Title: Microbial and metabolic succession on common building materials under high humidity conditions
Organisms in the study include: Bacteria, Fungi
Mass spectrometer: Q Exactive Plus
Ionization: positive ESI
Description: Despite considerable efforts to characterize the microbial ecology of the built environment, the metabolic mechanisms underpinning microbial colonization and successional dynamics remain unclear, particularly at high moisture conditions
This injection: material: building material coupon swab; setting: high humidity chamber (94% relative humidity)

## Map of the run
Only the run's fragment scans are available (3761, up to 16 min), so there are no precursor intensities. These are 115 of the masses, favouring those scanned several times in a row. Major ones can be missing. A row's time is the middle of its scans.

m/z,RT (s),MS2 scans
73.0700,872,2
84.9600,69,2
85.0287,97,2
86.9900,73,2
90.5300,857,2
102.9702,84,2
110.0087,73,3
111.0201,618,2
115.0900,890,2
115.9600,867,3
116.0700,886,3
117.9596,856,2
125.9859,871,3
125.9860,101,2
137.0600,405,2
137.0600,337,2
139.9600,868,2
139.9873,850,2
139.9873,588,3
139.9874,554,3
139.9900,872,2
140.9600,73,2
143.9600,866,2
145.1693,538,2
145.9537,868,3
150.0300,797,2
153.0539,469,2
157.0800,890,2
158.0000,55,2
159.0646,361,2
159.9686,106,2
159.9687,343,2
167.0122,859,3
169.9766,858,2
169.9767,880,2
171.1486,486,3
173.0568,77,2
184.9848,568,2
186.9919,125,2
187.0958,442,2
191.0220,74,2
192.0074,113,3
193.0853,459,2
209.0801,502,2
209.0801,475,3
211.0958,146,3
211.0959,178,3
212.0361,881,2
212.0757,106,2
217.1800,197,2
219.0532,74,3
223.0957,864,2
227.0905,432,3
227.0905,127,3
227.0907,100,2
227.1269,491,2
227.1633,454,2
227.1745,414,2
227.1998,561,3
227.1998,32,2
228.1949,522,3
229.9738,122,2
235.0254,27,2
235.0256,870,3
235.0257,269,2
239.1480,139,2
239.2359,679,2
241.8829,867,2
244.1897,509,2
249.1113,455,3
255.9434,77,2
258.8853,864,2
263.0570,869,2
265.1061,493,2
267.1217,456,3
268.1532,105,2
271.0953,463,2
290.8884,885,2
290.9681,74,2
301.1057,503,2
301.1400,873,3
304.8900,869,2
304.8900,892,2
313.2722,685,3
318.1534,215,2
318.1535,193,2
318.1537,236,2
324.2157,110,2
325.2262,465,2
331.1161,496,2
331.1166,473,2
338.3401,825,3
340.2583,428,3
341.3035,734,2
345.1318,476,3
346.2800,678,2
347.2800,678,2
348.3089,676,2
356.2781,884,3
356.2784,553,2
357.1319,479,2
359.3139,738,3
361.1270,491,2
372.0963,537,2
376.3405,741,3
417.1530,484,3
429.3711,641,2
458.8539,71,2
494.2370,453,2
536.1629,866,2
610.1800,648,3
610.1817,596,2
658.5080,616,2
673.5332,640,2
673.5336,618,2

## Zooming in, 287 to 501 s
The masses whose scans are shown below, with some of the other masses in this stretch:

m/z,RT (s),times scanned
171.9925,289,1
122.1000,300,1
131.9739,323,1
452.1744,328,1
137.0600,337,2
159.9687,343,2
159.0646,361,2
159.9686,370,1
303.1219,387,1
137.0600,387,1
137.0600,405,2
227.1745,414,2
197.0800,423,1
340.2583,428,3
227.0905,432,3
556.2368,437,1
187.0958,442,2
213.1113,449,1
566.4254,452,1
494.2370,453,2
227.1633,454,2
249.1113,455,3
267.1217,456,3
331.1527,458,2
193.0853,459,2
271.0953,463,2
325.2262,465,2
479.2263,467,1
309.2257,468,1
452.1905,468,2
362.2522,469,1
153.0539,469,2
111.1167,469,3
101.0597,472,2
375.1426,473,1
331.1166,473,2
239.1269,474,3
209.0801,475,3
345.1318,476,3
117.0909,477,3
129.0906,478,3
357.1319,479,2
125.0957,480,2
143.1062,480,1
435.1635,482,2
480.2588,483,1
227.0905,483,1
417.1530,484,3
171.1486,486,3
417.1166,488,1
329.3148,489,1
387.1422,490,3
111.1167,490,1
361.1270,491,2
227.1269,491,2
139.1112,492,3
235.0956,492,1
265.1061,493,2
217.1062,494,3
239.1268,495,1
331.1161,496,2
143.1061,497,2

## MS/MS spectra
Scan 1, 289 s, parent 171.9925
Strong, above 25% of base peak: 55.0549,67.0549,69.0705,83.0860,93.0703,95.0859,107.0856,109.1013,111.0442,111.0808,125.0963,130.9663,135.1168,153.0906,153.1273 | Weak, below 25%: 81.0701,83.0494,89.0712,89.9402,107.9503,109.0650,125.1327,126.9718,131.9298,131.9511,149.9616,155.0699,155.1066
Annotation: Losses from the precursor: CH3NO to 126.9718. Formula: undetermined. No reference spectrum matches.

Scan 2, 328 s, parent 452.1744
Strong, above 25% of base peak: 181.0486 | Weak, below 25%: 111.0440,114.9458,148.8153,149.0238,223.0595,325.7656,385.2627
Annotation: Ion C18H30NO12+, likely [M+NH4]+ of C18H26O12; structure open. Estimated probability 0.77.
Assigned peaks:
- 111.0440 = C6H7O2+
- 149.0238 = C8H5O3+
- 181.0486 = C9H9O4+
- 223.0595 = C11H11O5+

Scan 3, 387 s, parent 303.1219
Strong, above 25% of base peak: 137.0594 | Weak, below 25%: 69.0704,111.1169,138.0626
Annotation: Tentative composition C17H19O5+. Estimated probability 0.82.
Ranked candidates for C17H18O5 [M+H]+:
- COc1ccc(CCC(=O)c2c(O)cc(C)cc2O)cc1O (14%)
- 1,3-bis(2-hydroxy-4-methoxyphenyl)propan-1-one, COc1ccc(CCC(=O)c2ccc(OC)cc2O)c(O)c1 (3%)
- something else (83%)
Assigned peaks:
- 69.0704 = C5H9+
- 137.0594 = C8H9O2+

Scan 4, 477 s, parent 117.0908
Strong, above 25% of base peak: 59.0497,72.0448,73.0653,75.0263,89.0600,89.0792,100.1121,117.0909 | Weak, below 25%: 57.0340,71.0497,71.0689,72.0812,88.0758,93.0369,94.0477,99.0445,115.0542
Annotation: Composition C6H13O2+; not identified further. Estimated probability 0.96.
Assigned peaks:
- 57.0340 = C3H5O+ (loss of C3H8O)
- 59.0497 = C3H7O+ (loss of C3H6O)
- 71.0497 = C4H7O+ (loss of C2H6O)
- 73.0653 = C4H9O+ (loss of C2H4O)
- 89.0600 = C4H9O2+ (loss of C2H4)
- 117.0909 = C6H13O2+ (precursor)

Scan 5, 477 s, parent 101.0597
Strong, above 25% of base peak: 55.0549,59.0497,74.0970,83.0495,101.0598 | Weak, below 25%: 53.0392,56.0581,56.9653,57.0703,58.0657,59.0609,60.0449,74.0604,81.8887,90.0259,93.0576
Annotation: Ion C5H9O2+, likely [M+H]+ of C5H8O2; structure open. Estimated probability 0.97.
Ranked candidates for C5H8O2 [M+H]+:
- Acetylacetone, CC(=O)CC(C)=O (35%)
- 4-Oxopentanal, CC(=O)CCC=O (10%)
- Glutaraldehyde, O=CCCCC=O (9%)
- something else (46%)
Assigned peaks:
- 53.0392 = C4H5+ (loss of CH4O2)
- 55.0549 = C4H7+ (loss of CH2O2)
- 57.0703 = C4H9+ (loss of CO2)
- 59.0497 = C3H7O+ (loss of C2H2O)
- 83.0495 = C5H7O+ (loss of H2O)
- 101.0598 = C5H9O2+ (precursor)

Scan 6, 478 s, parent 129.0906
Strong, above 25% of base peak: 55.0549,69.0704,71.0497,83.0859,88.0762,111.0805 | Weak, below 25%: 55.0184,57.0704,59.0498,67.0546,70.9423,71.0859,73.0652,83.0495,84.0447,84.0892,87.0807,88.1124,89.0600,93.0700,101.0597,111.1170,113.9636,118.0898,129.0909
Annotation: Ion C7H13O2+, likely [M+H]+ of C7H12O2; structure open. Estimated probability 0.91.
Assigned peaks:
- 55.0184 = C3H3O+ (loss of C4H10O)
- 55.0549 = C4H7+ (loss of C3H6O2)
- 57.0704 = C4H9+ (loss of C3H4O2)
- 59.0498 = C3H7O+ (loss of C4H6O)
- 67.0546 = C5H7+ (loss of C2H6O2)
- 69.0704 = C5H9+ (loss of C2H4O2)
- 71.0497 = C4H7O+ (loss of C3H6O)
- 73.0652 = C4H9O+ (loss of C3H4O)
- 83.0495 = C5H7O+ (loss of C2H6O)
- 83.0859 = C6H11+ (loss of CH2O2)
- 87.0807 = C5H11O+ (loss of C2H2O)
- 93.0700 = C7H9+ (loss of 2 H2O)
- 101.0597 = C5H9O2+ (loss of C2H4)
- 111.0805 = C7H11O+ (loss of H2O)
- 129.0909 = C7H13O2+ (precursor)

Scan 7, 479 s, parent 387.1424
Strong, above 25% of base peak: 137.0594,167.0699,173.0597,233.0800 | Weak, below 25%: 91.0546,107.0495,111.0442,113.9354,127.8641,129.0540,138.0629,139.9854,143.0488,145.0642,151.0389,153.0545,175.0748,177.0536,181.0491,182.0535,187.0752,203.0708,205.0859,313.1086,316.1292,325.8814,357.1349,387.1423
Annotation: Composition C21H23O7+; not identified further. Estimated probability 1.00.
Assigned peaks:
- 107.0495 = C7H7O+
- 111.0442 = C6H7O2+
- 129.0540 = C6H9O3+
- 137.0594 = C8H9O2+
- 143.0488 = C10H7O+
- 145.0642 = C10H9O+
- 151.0389 = C8H7O3+
- 167.0699 = C9H11O3+
- 173.0597 = C11H9O2+
- 175.0748 = C11H11O2+
- 177.0536 = C10H9O3+
- 181.0491 = C9H9O4+
- 203.0708 = C12H11O3+
- 205.0859 = C12H13O3+
- 233.0800 = C13H13O4+
- 316.1292 = C18H20O5+•
- 357.1349 = C20H21O6+ (loss of CH2O)
- 387.1423 = C21H23O7+ (precursor)

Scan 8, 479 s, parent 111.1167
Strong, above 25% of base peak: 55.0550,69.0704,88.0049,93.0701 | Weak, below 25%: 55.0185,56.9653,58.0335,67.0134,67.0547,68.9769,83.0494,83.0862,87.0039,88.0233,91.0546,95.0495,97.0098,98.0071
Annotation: Composition C8H15+; not identified further. Estimated probability 1.00.
Assigned peaks:
- 55.0550 = C4H7+ (loss of C4H8)
- 67.0547 = C5H7+ (loss of C3H8)
- 69.0704 = C5H9+ (loss of C3H6)
- 83.0862 = C6H11+ (loss of C2H4)

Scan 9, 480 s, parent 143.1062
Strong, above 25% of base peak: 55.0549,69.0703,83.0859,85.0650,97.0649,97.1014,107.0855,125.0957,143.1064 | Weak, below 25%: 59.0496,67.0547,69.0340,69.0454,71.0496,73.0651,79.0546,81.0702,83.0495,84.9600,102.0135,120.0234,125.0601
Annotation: Ion C8H15O2+, likely [M+H]+ of C8H14O2; structure open. Estimated probability 0.81.
Assigned peaks:
- 55.0549 = C4H7+ (loss of C4H8O2)
- 59.0496 = C3H7O+ (loss of C5H8O)
- 67.0547 = C5H7+ (loss of C3H8O2)
- 69.0340 = C4H5O+ (loss of C4H10O)
- 69.0703 = C5H9+ (loss of C3H6O2)
- 71.0496 = C4H7O+ (loss of C4H8O)
- 73.0651 = C4H9O+ (loss of C4H6O)
- 79.0546 = C6H7+
- 81.0702 = C6H9+ (loss of C2H6O2)
- 83.0495 = C5H7O+ (loss of C3H8O)
- 83.0859 = C6H11+ (loss of C2H4O2)
- 85.0650 = C5H9O+ (loss of C3H6O)
- 97.0649 = C6H9O+ (loss of C2H6O)
- 97.1014 = C7H13+ (loss of CH2O2)
- 107.0855 = C8H11+ (loss of 2 H2O)
- 125.0957 = C8H13O+ (loss of H2O)
- 143.1064 = C8H15O2+ (precursor)

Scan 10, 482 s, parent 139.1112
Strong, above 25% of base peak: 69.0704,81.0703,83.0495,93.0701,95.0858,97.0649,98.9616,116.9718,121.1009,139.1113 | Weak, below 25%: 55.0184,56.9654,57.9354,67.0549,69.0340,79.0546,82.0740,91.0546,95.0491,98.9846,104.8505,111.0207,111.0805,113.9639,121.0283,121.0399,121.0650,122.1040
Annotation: Composition C9H15O+; not identified further. Estimated probability 1.00.
Ranked candidates for C9H14O [M+H]+:
- 2,4-Nonadienal, CCCCC=CC=CC=O (15%)
- Isophorone, CC1=CC(=O)CC(C)(C)C1 (10%)
- CC(C)C1C=CC(=O)CC1 (4%)
- something else (71%)
Assigned peaks:
- 55.0184 = C3H3O+ (loss of C6H12)
- 67.0549 = C5H7+ (loss of C4H8O)
- 69.0340 = C4H5O+ (loss of C5H10)
- 69.0704 = C5H9+ (loss of C4H6O)
- 79.0546 = C6H7+ (loss of C3H8O)
- 81.0703 = C6H9+ (loss of C3H6O)
- 83.0495 = C5H7O+ (loss of C4H8)
- 91.0546 = C7H7+
- 93.0701 = C7H9+ (loss of C2H6O)
- 95.0858 = C7H11+ (loss of C2H4O)
- 97.0649 = C6H9O+ (loss of C3H6)
- 111.0805 = C7H11O+ (loss of C2H4)
- 121.1009 = C9H13+ (loss of H2O)
- 139.1113 = C9H15O+ (precursor)

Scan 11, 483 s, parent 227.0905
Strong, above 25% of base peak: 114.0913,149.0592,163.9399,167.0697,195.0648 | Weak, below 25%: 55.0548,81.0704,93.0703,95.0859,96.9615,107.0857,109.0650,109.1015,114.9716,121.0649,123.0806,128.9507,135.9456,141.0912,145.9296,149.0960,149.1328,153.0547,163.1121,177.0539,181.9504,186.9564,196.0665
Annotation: Ion C11H15O5+, likely [M+H]+ of C11H14O5; structure open. Estimated probability 0.97.
Assigned peaks:
- 55.0548 = C4H7+
- 81.0704 = C6H9+
- 93.0703 = C7H9+
- 95.0859 = C7H11+
- 107.0857 = C8H11+
- 109.0650 = C7H9O+
- 109.1015 = C8H13+
- 121.0649 = C8H9O+
- 123.0806 = C8H11O+
- 141.0912 = C8H13O2+ (loss of C3H2O3)
- 149.0592 = C9H9O2+ (loss of C2H6O3)
- 149.0960 = C10H13O+ (loss of CH2O4)
- 153.0547 = C8H9O3+ (loss of C3H6O2)
- 167.0697 = C9H11O3+ (loss of C2H4O2)
- 177.0539 = C10H9O3+
- 195.0648 = C10H11O4+ (loss of CH4O)

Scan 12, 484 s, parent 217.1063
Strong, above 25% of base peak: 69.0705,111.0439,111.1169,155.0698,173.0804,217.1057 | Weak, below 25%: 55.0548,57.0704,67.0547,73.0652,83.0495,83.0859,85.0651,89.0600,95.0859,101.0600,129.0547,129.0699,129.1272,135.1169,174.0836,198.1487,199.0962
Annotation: Composition C10H17O5+; not identified further. Estimated probability 0.93.
Assigned peaks:
- 55.0548 = C4H7+
- 69.0705 = C5H9+
- 73.0652 = C4H9O+
- 83.0495 = C5H7O+
- 83.0859 = C6H11+
- 85.0651 = C5H9O+
- 89.0600 = C4H9O2+
- 95.0859 = C7H11+
- 101.0600 = C5H9O2+
- 111.0439 = C6H7O2+
- 111.1169 = C8H15+
- 129.0547 = C6H9O3+ (loss of C4H8O2)
- 129.1272 = C8H17O+ (loss of C2O4)
- 155.0698 = C8H11O3+ (loss of C2H6O2)
- 173.0804 = C8H13O4+ (loss of C2H4O)
- 199.0962 = C10H15O4+ (loss of H2O)
- 217.1057 = C10H17O5+ (precursor)

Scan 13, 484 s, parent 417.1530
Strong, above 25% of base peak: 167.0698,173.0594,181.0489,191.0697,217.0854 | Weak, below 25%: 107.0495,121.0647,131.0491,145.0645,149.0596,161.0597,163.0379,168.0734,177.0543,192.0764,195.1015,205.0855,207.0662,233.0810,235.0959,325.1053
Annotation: Composition C22H25O8+; not identified further. Estimated probability 1.00. Likely class: Furanoid lignans.
Assigned peaks:
- 107.0495 = C7H7O+
- 131.0491 = C9H7O+
- 149.0596 = C9H9O2+
- 161.0597 = C10H9O2+
- 167.0698 = C9H11O3+
- 173.0594 = C11H9O2+
- 177.0543 = C10H9O3+
- 181.0489 = C9H9O4+
- 191.0697 = C11H11O3+
- 195.1015 = C11H15O3+
- 205.0855 = C12H13O3+
- 217.0854 = C13H13O3+
- 233.0810 = C13H13O4+
- 235.0959 = C13H15O4+
- 325.1053 = C19H17O5+ (loss of C3H8O3)

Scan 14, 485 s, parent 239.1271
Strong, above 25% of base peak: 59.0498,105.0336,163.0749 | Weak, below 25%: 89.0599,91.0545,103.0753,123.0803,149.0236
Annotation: Ion C13H19O4+, likely [M+H]+ of C13H18O4; structure open. Estimated probability 0.98.
Ranked candidates for C13H18O4 [M+H]+:
- 2-[2-(2-methoxyethoxy)ethoxy]-1-phenylethanone, COCCOCCOCC(=O)c1ccccc1 (14%)
- 1-(2-hydroxypropoxy)propan-2-yl benzoate, CC(O)COCC(C)OC(=O)c1ccccc1 (9%)
- something else (77%)
Assigned peaks:
- 59.0498 = C3H7O+
- 89.0599 = C4H9O2+
- 91.0545 = C7H7+
- 103.0753 = C5H11O2+
- 105.0336 = C7H5O+
- 123.0803 = C8H11O+
- 163.0749 = C10H11O2+ (loss of C3H8O2)

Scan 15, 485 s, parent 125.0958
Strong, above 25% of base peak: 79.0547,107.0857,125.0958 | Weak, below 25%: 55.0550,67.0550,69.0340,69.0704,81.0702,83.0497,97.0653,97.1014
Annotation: Composition C8H13O+; not identified further. Estimated probability 1.00.
Assigned peaks:
- 55.0550 = C4H7+ (loss of C4H6O)
- 67.0550 = C5H7+ (loss of C3H6O)
- 69.0340 = C4H5O+ (loss of C4H8)
- 69.0704 = C5H9+ (loss of C3H4O)
- 79.0547 = C6H7+ (loss of C2H6O)
- 81.0702 = C6H9+ (loss of C2H4O)
- 83.0497 = C5H7O+ (loss of C3H6)
- 97.0653 = C6H9O+ (loss of C2H4)
- 97.1014 = C7H13+ (loss of CO)
- 107.0857 = C8H11+ (loss of H2O)
- 125.0958 = C8H13O+ (precursor)

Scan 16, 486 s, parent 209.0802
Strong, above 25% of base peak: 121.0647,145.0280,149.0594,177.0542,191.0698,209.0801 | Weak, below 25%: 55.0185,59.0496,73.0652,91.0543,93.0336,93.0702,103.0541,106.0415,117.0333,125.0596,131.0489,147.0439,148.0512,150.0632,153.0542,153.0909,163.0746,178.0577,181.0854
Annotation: Tentative: Sinapaldehyde (C11H12O4, [M+H]+), c1(O)c(OC)cc(C=CC=O)cc1OC, or a close isomer. (Phenols).
Assigned peaks:
- 55.0185 = C3H3O+
- 91.0543 = C7H7+
- 93.0702 = C7H9+
- 103.0541 = C8H7+
- 117.0333 = C8H5O+ (loss of C3H8O3)
- 121.0647 = C8H9O+ (loss of C3H4O3)
- 131.0489 = C9H7O+ (loss of C2H6O3)
- 145.0280 = C9H5O2+
- 147.0439 = C9H7O2+ (loss of C2H6O2)
- 149.0594 = C9H9O2+ (loss of C2H4O2)
- 153.0542 = C8H9O3+ (loss of C3H4O)
- 177.0542 = C10H9O3+ (loss of CH4O)
- 191.0698 = C11H11O3+ (loss of H2O)
- 209.0801 = C11H13O4+ (precursor)

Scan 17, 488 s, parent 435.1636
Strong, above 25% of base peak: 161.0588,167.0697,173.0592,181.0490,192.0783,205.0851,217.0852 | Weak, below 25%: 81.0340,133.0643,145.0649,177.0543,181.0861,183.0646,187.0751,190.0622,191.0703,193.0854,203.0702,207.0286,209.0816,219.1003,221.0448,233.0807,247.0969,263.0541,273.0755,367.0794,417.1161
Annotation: Ion C22H27O9+, likely [M+H]+ of C22H26O9; structure open. Estimated probability 0.97.
Ranked candidates for C22H26O9 [M+H]+:
- COc1cc(C2OCC3C(c4cc(OC)c(O)c(OC)c4O)OCC23)cc(OC)c1O (in silico) (7%)
- Ciwujiatone, COc1cc(C(=O)C2COC(c3cc(OC)c(O)c(OC)c3)C2CO)cc(OC)c1O (6%)
- COc1cc(C2OCC3C2COC3(O)c2cc(OC)c(O)c(OC)c2)cc(OC)c1O (in silico) (4%)
- something else (83%)
Assigned peaks:
- 81.0340 = C5H5O+
- 133.0643 = C9H9O+
- 145.0649 = C10H9O+
- 161.0588 = C10H9O2+
- 167.0697 = C9H11O3+
- 173.0592 = C11H9O2+
- 177.0543 = C10H9O3+
- 181.0490 = C9H9O4+
- 181.0861 = C10H13O3+
- 183.0646 = C9H11O4+
- 187.0751 = C12H11O2+
- 190.0622 = C11H10O3+•
- 191.0703 = C11H11O3+
- 192.0783 = C11H12O3+•
- 193.0854 = C11H13O3+
- 203.0702 = C12H11O3+
- 205.0851 = C12H13O3+
- 207.0286 = C10H7O5+
- 209.0816 = C11H13O4+
- 217.0852 = C13H13O3+
- 219.1003 = C13H15O3+
- 221.0448 = C11H9O5+
- 233.0807 = C13H13O4+
- 247.0969 = C14H15O4+
- 263.0541 = C13H11O6+
- 273.0755 = C15H13O5+

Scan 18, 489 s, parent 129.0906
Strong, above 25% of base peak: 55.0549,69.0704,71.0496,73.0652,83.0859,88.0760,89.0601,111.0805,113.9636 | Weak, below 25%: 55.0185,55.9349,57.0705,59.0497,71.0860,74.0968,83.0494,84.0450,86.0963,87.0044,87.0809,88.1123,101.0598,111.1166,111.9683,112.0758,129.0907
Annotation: Ion C7H13O2+, likely [M+H]+ of C7H12O2; structure open. Estimated probability 0.89.
Assigned peaks:
- 55.0185 = C3H3O+ (loss of C4H10O)
- 55.0549 = C4H7+ (loss of C3H6O2)
- 57.0705 = C4H9+ (loss of C3H4O2)
- 59.0497 = C3H7O+ (loss of C4H6O)
- 69.0704 = C5H9+ (loss of C2H4O2)
- 71.0496 = C4H7O+ (loss of C3H6O)
- 73.0652 = C4H9O+ (loss of C3H4O)
- 83.0494 = C5H7O+ (loss of C2H6O)
- 83.0859 = C6H11+ (loss of CH2O2)
- 101.0598 = C5H9O2+ (loss of C2H4)
- 111.0805 = C7H11O+ (loss of H2O)
- 129.0907 = C7H13O2+ (precursor)

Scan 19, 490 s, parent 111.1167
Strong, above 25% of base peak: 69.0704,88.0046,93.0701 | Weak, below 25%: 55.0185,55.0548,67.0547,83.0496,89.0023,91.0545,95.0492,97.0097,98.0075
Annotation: Composition C8H15+; not identified further. Estimated probability 1.00.
Assigned peaks:
- 55.0548 = C4H7+ (loss of C4H8)
- 67.0547 = C5H7+ (loss of C3H8)
- 69.0704 = C5H9+ (loss of C3H6)

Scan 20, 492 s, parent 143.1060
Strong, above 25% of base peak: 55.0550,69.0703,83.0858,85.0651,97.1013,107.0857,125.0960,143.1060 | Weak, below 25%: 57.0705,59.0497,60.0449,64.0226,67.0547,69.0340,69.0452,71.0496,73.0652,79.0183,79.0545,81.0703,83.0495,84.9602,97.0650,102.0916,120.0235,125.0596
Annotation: Ion C8H15O2+, likely [M+H]+ of C8H14O2; structure open. Estimated probability 0.81.
Assigned peaks:
- 55.0550 = C4H7+ (loss of C4H8O2)
- 57.0705 = C4H9+ (loss of C4H6O2)
- 59.0497 = C3H7O+ (loss of C5H8O)
- 67.0547 = C5H7+ (loss of C3H8O2)
- 69.0340 = C4H5O+ (loss of C4H10O)
- 69.0703 = C5H9+ (loss of C3H6O2)
- 71.0496 = C4H7O+ (loss of C4H8O)
- 79.0545 = C6H7+
- 81.0703 = C6H9+ (loss of C2H6O2)
- 83.0495 = C5H7O+ (loss of C3H8O)
- 83.0858 = C6H11+ (loss of C2H4O2)
- 85.0651 = C5H9O+ (loss of C3H6O)
- 97.0650 = C6H9O+ (loss of C2H6O)
- 97.1013 = C7H13+ (loss of CH2O2)
- 107.0857 = C8H11+ (loss of 2 H2O)
- 125.0960 = C8H13O+ (loss of H2O)
- 143.1060 = C8H15O2+ (precursor)

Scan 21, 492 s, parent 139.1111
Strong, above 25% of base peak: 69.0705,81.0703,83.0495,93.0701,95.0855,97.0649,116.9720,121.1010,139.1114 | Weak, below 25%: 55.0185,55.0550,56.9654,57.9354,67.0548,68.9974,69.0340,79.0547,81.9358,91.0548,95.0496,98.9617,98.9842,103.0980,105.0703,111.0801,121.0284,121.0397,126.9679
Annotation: Composition C9H15O+; not identified further. Estimated probability 1.00.
Ranked candidates for C9H14O [M+H]+:
- 2,4-Nonadienal, CCCCC=CC=CC=O (15%)
- Isophorone, CC1=CC(=O)CC(C)(C)C1 (10%)
- CC(C)C1C=CC(=O)CC1 (4%)
- something else (71%)
Assigned peaks:
- 55.0185 = C3H3O+ (loss of C6H12)
- 55.0550 = C4H7+ (loss of C5H8O)
- 69.0340 = C4H5O+ (loss of C5H10)
- 69.0705 = C5H9+ (loss of C4H6O)
- 79.0547 = C6H7+ (loss of C3H8O)
- 81.0703 = C6H9+ (loss of C3H6O)
- 83.0495 = C5H7O+ (loss of C4H8)
- 91.0548 = C7H7+
- 93.0701 = C7H9+ (loss of C2H6O)
- 95.0496 = C6H7O+ (loss of C3H8)
- 95.0855 = C7H11+ (loss of C2H4O)
- 97.0649 = C6H9O+ (loss of C3H6)
- 105.0703 = C8H9+
- 121.1010 = C9H13+ (loss of H2O)
- 139.1114 = C9H15O+ (precursor)

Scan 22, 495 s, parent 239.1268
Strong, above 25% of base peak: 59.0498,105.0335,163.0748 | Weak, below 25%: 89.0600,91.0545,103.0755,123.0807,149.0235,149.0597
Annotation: Ion C13H19O4+, likely [M+H]+ of C13H18O4; structure open. Estimated probability 0.98.
Ranked candidates for C13H18O4 [M+H]+:
- 2-[2-(2-methoxyethoxy)ethoxy]-1-phenylethanone, COCCOCCOCC(=O)c1ccccc1 (14%)
- 1-(2-hydroxypropoxy)propan-2-yl benzoate, CC(O)COCC(C)OC(=O)c1ccccc1 (9%)
- something else (77%)
Assigned peaks:
- 59.0498 = C3H7O+
- 89.0600 = C4H9O2+
- 91.0545 = C7H7+
- 103.0755 = C5H11O2+
- 105.0335 = C7H5O+
- 149.0597 = C9H9O2+ (loss of C4H10O2)
- 163.0748 = C10H11O2+ (loss of C3H8O2)

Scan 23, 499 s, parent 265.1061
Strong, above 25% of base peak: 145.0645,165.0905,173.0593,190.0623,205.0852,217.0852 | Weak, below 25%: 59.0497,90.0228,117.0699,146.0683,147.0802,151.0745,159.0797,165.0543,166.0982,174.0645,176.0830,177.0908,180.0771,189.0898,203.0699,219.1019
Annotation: Composition C14H17O5+; not identified further. Estimated probability 1.00.
Assigned peaks:
- 59.0497 = C3H7O+
- 117.0699 = C9H9+
- 145.0645 = C10H9O+
- 147.0802 = C10H11O+
- 151.0745 = C9H11O2+
- 159.0797 = C11H11O+
- 165.0543 = C9H9O3+
- 165.0905 = C10H13O2+
- 166.0982 = C10H14O2+•
- 173.0593 = C11H9O2+ (loss of C3H8O3)
- 177.0908 = C11H13O2+ (loss of C3H4O3)
- 180.0771 = C10H12O3+•
- 190.0623 = C11H10O3+•
- 203.0699 = C12H11O3+ (loss of C2H6O2)
- 205.0852 = C12H13O3+ (loss of C2H4O2)
- 217.0852 = C13H13O3+ (loss of CH4O2)
- 219.1019 = C13H15O3+ (loss of CH2O2)

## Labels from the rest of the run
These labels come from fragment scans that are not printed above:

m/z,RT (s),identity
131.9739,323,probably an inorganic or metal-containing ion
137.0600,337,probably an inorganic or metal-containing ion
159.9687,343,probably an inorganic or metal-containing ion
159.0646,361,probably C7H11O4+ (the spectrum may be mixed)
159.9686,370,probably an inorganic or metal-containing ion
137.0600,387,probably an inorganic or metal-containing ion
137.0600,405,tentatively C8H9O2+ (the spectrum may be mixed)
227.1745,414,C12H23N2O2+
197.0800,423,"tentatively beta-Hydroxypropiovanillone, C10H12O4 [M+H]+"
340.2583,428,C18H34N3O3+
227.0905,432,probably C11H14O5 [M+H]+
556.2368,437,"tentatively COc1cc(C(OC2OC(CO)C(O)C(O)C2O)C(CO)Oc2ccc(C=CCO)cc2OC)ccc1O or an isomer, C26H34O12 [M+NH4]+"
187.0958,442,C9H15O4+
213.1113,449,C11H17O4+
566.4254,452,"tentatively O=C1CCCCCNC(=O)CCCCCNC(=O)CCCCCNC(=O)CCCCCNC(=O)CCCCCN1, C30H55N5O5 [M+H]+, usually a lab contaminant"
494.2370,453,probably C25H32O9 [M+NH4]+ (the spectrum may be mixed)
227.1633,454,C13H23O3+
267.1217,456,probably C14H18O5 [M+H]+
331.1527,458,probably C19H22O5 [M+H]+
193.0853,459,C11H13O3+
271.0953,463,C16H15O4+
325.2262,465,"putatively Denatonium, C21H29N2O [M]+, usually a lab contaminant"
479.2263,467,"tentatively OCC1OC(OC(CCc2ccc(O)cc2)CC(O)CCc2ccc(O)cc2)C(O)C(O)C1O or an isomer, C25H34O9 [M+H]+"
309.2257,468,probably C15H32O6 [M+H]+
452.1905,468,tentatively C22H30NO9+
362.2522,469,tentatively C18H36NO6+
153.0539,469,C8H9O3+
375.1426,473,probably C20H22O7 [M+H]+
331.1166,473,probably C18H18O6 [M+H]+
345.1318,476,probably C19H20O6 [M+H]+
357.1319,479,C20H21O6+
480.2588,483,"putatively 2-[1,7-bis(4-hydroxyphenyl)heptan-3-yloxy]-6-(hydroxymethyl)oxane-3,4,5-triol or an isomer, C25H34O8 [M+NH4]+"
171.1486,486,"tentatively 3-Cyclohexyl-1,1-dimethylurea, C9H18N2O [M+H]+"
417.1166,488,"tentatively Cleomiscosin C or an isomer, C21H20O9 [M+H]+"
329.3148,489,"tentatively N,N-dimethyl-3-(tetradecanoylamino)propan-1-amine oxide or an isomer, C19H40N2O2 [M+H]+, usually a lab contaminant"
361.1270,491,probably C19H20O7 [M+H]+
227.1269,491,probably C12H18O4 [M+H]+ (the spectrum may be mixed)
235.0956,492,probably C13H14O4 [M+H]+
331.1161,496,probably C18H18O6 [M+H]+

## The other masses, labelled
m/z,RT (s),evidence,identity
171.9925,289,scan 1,no label
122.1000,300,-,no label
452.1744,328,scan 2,probably C18H26O12 [M+NH4]+
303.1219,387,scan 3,tentatively C17H19O5+
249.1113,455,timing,probably [M+H-H2O]+ of the molecule that gives 267.1217 (C14H18O5)
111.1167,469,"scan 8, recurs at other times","C8H15+ (perhaps background, or a peak's tail)"
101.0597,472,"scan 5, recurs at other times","probably C5H8O2 [M+H]+ (perhaps background, or a peak's tail)"
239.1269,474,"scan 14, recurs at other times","probably C13H18O4 [M+H]+ (perhaps background, or a peak's tail)"
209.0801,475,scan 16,"tentatively Sinapaldehyde or an isomer, C11H12O4 [M+H]+"
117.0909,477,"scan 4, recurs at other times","C6H13O2+ (perhaps background, or a peak's tail)"
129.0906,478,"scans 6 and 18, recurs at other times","probably C7H12O2 [M+H]+ (perhaps background, or a peak's tail)"
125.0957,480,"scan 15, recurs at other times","C8H13O+ (perhaps background, or a peak's tail)"
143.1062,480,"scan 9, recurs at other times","probably C8H14O2 [M+H]+ (perhaps background, or a peak's tail)"
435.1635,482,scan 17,probably C22H26O9 [M+H]+
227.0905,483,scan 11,probably C11H14O5 [M+H]+
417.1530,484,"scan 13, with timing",probably [M+H-H2O]+ of the molecule that gives 435.1635 (C22H26O9)
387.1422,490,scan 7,C21H23O7+
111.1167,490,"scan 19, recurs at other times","C8H15+ (perhaps background, or a peak's tail)"
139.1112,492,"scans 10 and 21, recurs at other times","C9H15O+ (perhaps background, or a peak's tail)"
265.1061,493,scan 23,C14H17O5+
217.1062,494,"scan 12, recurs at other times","C10H17O5+ (perhaps background, or a peak's tail)"
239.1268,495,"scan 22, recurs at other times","probably C13H18O4 [M+H]+ (perhaps background, or a peak's tail)"
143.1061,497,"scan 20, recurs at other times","probably C8H14O2 [M+H]+ (perhaps background, or a peak's tail)"

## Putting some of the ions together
- At 456 s, 2 masses probably come from one molecule, C14H18O5: 267.1217 [M+H]+ and 249.1113 [M+H-H2O]+.
- At 482 s, 2 masses probably come from one molecule, C22H26O9: 435.1635 [M+H]+ and 417.1530 [M+H-H2O]+.